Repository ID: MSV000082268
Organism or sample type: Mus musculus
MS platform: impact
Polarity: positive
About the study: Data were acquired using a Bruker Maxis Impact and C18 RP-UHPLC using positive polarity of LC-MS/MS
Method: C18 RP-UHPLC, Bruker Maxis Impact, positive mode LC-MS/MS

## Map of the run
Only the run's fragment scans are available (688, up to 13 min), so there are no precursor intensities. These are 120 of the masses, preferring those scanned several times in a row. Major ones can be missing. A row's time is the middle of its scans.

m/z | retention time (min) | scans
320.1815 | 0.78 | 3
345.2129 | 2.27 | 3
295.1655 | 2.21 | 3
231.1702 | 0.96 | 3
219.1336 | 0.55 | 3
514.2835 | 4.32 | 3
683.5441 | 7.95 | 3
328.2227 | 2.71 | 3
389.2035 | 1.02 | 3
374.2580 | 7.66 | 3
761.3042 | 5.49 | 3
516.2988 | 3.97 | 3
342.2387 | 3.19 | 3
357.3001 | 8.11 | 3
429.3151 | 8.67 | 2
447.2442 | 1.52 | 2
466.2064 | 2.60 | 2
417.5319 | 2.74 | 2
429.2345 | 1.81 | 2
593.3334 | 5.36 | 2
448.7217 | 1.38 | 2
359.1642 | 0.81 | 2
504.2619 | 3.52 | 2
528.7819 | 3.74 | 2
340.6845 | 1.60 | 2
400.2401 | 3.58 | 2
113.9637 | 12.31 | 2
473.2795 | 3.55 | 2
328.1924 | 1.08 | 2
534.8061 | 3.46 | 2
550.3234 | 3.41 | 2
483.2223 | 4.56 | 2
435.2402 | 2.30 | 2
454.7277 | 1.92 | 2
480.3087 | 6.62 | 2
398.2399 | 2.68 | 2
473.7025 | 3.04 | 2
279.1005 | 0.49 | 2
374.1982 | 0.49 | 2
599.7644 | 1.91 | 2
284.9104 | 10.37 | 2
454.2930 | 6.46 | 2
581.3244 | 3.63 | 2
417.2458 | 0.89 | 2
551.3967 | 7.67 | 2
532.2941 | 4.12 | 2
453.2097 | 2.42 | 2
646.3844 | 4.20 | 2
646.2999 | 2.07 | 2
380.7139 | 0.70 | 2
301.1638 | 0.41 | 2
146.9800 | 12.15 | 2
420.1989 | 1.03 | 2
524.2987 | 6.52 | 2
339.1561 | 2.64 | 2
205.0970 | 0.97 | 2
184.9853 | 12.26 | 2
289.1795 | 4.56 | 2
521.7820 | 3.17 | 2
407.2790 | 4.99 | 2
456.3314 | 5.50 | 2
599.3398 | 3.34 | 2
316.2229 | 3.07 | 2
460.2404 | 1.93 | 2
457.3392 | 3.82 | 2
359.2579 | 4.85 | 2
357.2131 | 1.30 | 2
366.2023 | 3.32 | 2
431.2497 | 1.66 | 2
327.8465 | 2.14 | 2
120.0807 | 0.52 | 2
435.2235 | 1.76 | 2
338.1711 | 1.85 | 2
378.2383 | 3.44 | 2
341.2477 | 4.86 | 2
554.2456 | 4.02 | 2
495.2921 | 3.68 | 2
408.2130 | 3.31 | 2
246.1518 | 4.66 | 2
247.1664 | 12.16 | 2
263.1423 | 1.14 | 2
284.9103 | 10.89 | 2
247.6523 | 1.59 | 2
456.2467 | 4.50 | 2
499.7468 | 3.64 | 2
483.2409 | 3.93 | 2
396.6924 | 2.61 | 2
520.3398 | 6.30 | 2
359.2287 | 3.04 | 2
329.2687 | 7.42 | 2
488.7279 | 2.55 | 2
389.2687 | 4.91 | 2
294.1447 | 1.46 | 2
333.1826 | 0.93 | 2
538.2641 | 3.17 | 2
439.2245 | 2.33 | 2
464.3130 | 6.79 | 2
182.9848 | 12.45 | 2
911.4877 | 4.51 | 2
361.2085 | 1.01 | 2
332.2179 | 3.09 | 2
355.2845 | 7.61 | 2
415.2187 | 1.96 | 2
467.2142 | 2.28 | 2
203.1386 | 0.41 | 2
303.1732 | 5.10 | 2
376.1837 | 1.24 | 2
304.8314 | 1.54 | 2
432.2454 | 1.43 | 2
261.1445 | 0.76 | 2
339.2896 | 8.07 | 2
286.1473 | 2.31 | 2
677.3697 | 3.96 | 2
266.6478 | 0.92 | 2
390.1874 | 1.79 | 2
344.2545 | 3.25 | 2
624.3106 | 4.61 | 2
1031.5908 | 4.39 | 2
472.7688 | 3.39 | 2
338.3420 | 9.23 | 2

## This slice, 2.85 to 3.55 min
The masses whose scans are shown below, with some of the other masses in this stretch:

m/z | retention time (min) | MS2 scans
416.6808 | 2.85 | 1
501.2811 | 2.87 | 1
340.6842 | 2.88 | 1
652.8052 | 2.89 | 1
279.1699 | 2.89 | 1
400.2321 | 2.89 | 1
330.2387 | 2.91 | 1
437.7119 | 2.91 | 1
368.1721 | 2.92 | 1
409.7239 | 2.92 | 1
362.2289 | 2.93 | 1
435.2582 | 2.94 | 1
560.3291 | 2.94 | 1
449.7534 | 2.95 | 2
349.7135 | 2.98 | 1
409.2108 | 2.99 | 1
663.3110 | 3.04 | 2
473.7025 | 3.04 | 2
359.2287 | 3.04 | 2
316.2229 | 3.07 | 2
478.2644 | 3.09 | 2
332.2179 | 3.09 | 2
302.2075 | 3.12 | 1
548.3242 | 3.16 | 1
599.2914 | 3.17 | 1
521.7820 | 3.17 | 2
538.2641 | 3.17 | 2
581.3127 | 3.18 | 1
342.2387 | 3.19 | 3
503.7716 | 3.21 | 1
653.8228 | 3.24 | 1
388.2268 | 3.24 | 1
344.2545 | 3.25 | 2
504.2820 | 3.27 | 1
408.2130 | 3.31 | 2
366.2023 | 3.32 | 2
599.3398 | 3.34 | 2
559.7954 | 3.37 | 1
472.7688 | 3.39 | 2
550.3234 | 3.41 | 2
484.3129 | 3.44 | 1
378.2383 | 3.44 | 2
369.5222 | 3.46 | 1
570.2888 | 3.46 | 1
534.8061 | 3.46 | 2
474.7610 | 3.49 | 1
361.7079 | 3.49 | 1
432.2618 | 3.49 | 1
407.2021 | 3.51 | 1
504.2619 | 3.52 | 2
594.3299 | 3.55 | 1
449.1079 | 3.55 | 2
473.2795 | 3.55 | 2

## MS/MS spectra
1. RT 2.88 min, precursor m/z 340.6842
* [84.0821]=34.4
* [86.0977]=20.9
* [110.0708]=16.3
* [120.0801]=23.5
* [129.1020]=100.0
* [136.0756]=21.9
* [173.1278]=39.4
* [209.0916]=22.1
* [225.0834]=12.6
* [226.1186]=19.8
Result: Small ions: 110.0708 C5H8N3+. Often a marker: 110.0708 (histidine immonium); isomers are possible.

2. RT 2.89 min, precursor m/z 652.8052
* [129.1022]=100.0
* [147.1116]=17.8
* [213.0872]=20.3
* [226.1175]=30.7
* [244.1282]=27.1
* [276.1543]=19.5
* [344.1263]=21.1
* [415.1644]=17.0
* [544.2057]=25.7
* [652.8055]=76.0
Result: No annotation.

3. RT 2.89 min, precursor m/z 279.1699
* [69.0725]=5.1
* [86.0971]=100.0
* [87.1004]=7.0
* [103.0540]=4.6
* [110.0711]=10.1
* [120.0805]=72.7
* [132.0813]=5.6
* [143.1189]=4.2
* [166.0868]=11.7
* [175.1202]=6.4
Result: [M+H]+ of C15H22N2O3; a weak lead is H-Leu-Phe-OH, CC(C)CC(N)C(=O)NC(Cc1ccccc1)C(=O)O or something close to it. (p = 0.67). Class: Carboxylic acids and derivatives.
Peaks: 166.0868 = C9H12NO2+ | 132.0813 = C9H10N+ | 103.0540 = C8H7+ | 86.0971 = C5H12N+
Chance of each structure for C15H22N2O3 [M+H]+: H-Leu-Phe-OH, CC(C)CC(N)C(=O)NC(Cc1ccccc1)C(=O)O: 0.30 | Phenylalanylisoleucine, CCC(C)C(NC(=O)C(N)Cc1ccccc1)C(=O)O: 0.11 | H-Ile-Phe, CCC(C)C(N)C(=O)NC(Cc1ccccc1)C(=O)O: 0.08 | H-Phe-Leu-OH, CC(C)CC(NC(=O)C(N)Cc1ccccc1)C(=O)O: 0.03 | something else: 0.48

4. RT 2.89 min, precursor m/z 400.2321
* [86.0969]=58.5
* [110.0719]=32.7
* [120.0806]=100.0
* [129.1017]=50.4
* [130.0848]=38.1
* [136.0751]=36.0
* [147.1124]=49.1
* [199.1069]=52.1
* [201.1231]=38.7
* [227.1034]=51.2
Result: Small ions: 147.1124 C6H15N2O2+, 86.0969 C5H12N+. Often a marker: 86.0969 (leucine or isoleucine immonium); isomers are possible.

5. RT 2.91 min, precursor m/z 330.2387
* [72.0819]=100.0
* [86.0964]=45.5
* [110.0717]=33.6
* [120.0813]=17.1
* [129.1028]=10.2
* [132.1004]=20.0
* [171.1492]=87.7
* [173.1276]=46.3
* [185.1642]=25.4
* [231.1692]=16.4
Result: Ion C16H32N3O4+, likely [M+H]+ of C16H31N3O4; structure open. (p = 0.98).
Peaks: 231.1692 = C11H23N2O3+ | 185.1642 = C10H21N2O+ | 173.1276 = C8H17N2O2+ | 171.1492 = C9H19N2O+ | 110.0717 = C5H8N3+ | 86.0964 = C5H12N+

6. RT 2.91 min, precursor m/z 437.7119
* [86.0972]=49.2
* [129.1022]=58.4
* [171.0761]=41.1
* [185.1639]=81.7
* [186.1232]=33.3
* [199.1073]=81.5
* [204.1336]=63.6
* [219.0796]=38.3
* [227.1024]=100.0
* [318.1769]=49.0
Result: Small ions: 171.0761 C7H11N2O3+.

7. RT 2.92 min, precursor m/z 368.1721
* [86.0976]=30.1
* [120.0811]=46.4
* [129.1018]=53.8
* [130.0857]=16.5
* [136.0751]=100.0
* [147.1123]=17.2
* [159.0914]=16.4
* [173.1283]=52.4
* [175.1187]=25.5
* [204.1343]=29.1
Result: Small ions: 173.1283 C8H17N2O2+, 159.0914 C10H11N2+, 147.1123 C6H15N2O2+. Often a marker: 159.0914 (tryptophan immonium); isomers are possible. Candidate ion formulas, none certain: C19H22N5O3+, score 0.28.

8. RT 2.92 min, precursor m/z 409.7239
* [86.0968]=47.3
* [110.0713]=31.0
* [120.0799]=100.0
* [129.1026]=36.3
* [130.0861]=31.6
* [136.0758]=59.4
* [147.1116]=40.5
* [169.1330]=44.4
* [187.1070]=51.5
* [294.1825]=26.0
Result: Small ions: 130.0861 C6H12NO2+, 110.0713 C5H8N3+, 86.0968 C5H12N+. Often a marker: 110.0713 (histidine immonium), 86.0968 (leucine or isoleucine immonium); isomers are possible.

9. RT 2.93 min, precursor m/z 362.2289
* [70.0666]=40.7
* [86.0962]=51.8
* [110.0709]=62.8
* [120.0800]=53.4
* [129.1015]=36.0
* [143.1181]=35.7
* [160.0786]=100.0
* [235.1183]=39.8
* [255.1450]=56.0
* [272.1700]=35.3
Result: Small ions: 143.1181 C7H15N2O+, 110.0709 C5H8N3+, 86.0962 C5H12N+. Often a marker: 110.0709 (histidine immonium), 86.0962 (leucine or isoleucine immonium); isomers are possible.

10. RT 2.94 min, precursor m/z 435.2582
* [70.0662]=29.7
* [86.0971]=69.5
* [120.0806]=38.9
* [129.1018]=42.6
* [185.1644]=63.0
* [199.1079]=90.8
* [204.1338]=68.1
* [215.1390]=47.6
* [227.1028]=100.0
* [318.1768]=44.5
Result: No annotation.

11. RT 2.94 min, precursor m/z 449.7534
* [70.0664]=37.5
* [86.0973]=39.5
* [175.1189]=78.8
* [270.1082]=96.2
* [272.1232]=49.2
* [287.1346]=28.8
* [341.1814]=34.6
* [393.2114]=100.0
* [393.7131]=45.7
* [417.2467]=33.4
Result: Unknown.

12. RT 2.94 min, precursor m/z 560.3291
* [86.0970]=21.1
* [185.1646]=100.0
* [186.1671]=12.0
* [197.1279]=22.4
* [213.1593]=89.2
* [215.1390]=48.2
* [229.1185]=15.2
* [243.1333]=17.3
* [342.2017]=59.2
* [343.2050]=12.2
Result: [M+H]+ of C25H45N5O9; a weak lead is CCC(C)C(NC(=O)C(NC(=O)C(CC(C)C)NC(=O)C(N)CCC(=O)O)C(C)C)C(=O)NC(CO)C(=O)O or something close to it. (p = 0.52).
Peaks: 342.2017 = C16H28N3O5+ | 243.1333 = C11H19N2O4+ | 229.1185 = C10H17N2O4+ | 215.1390 = C10H19N2O3+ | 213.1593 = C11H21N2O2+ | 197.1279 = C10H17N2O2+ | 185.1646 = C10H21N2O+ | 86.0970 = C5H12N+

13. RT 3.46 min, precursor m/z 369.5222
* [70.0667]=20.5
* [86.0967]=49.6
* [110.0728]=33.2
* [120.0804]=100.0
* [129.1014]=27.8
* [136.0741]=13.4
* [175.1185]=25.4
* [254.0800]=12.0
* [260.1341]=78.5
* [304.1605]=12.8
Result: Small ions: 86.0967 C5H12N+. Often a marker: 86.0967 (leucine or isoleucine immonium); isomers are possible.

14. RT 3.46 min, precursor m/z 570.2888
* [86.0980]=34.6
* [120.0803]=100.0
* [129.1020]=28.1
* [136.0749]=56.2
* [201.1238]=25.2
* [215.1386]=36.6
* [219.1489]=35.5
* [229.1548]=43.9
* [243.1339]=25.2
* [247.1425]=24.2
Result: Unassigned.

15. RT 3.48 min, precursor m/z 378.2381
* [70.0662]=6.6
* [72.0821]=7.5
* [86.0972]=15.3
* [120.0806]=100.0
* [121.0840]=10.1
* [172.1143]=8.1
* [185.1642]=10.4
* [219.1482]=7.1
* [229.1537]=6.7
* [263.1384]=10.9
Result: Ion C20H32N3O4+, likely [M+H]+ of C20H31N3O4; structure open. (p = 0.96).
Peaks: 263.1384 = C14H19N2O3+ | 229.1537 = C11H21N2O3+ | 219.1482 = C13H19N2O+ | 185.1642 = C10H21N2O+ | 86.0972 = C5H12N+
Chance of each structure for C20H31N3O4 [M+H]+: Phe-Val-Ile, CCC(C)C(NC(=O)C(NC(=O)C(N)Cc1ccccc1)C(C)C)C(=O)O: 0.05 | Phe-Leu-Val, CC(C)CC(NC(=O)C(N)Cc1ccccc1)C(=O)NC(C(=O)O)C(C)C: 0.05 | Phe-Ile-Val, CCC(C)C(NC(=O)C(N)Cc1ccccc1)C(=O)NC(C(=O)O)C(C)C: 0.04 | something else: 0.86

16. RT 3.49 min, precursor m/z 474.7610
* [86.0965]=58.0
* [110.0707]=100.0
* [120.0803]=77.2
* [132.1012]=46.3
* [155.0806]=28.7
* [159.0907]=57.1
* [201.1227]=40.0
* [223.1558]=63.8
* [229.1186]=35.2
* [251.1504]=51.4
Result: Small ions: 110.0707 C5H8N3+, 86.0965 C5H12N+. Often a marker: 110.0707 (histidine immonium), 86.0965 (leucine or isoleucine immonium); isomers are possible.

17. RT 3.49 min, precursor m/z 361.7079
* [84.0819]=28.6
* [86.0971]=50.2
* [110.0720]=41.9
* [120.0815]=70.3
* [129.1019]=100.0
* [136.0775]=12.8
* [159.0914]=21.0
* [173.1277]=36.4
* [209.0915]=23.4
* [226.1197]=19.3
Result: Small ions: 159.0914 C10H11N2+. Often a marker: 159.0914 (tryptophan immonium); isomers are possible.

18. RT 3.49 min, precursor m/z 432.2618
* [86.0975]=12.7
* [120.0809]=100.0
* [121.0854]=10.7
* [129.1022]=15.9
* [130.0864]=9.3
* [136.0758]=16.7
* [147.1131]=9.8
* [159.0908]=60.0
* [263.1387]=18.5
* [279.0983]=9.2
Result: Small ions: 159.0908 C10H11N2+, 147.1131 C6H15N2O2+, 130.0864 C6H12NO2+. Often a marker: 159.0908 (tryptophan immonium); isomers are possible.

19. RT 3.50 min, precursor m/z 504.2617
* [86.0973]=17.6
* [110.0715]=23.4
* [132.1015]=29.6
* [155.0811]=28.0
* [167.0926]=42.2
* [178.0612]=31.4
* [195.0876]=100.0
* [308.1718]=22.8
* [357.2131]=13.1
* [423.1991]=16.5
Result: Small ions: 167.0926 C7H11N4O+.

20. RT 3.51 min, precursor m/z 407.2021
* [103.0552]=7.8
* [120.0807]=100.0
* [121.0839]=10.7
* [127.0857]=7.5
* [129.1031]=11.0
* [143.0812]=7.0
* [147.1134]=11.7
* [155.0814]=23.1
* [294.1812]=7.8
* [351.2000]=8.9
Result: Small ions: 155.0814 C7H11N2O2+, 143.0812 C6H11N2O2+.

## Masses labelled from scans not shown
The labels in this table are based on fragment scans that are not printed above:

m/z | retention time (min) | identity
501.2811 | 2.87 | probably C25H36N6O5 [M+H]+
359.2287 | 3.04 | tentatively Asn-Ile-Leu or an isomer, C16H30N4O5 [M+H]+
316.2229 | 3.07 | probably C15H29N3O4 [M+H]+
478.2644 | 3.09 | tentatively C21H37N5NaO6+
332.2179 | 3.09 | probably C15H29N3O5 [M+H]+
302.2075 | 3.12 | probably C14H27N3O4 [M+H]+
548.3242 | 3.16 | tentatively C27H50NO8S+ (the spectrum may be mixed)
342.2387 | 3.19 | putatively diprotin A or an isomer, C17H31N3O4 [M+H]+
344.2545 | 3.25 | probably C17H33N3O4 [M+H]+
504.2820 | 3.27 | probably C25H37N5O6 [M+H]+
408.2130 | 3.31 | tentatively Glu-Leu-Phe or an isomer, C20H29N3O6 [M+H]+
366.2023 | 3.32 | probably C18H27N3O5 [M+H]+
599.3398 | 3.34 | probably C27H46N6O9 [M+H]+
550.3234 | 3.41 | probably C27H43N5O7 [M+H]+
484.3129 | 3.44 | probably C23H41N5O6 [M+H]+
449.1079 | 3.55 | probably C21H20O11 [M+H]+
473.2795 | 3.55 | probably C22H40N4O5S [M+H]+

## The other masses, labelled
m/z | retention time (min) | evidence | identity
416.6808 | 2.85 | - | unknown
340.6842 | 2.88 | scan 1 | unknown
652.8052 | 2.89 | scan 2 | unknown
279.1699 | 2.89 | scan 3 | tentatively H-Leu-Phe-OH or an isomer, C15H22N2O3 [M+H]+
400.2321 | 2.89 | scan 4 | unknown
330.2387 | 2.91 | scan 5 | probably C16H31N3O4 [M+H]+
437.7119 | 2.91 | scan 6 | unknown
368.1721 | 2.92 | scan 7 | unknown
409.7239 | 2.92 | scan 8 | unknown
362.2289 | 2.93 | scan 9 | unknown
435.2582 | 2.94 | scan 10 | unknown
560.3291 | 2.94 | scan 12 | tentatively CCC(C)C(NC(=O)C(NC(=O)C(CC(C)C)NC(=O)C(N)CCC(=O)O)C(C)C)C(=O)NC(CO)C(=O)O or an isomer, C25H45N5O9 [M+H]+
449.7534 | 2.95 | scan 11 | unknown
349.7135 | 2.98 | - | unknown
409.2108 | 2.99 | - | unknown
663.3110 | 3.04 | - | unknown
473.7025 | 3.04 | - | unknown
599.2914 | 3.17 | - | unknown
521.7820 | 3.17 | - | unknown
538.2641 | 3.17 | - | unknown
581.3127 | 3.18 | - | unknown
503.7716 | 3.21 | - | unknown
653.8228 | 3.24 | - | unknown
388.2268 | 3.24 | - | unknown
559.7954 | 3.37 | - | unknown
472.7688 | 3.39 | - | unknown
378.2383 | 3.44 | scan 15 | probably C20H31N3O4 [M+H]+
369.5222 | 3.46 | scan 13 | unknown
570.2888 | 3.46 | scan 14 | unknown
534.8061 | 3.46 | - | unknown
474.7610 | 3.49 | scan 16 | unknown
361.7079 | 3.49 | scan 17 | unknown
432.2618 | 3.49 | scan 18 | unknown
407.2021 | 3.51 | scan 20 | unknown
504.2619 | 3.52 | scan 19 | unknown
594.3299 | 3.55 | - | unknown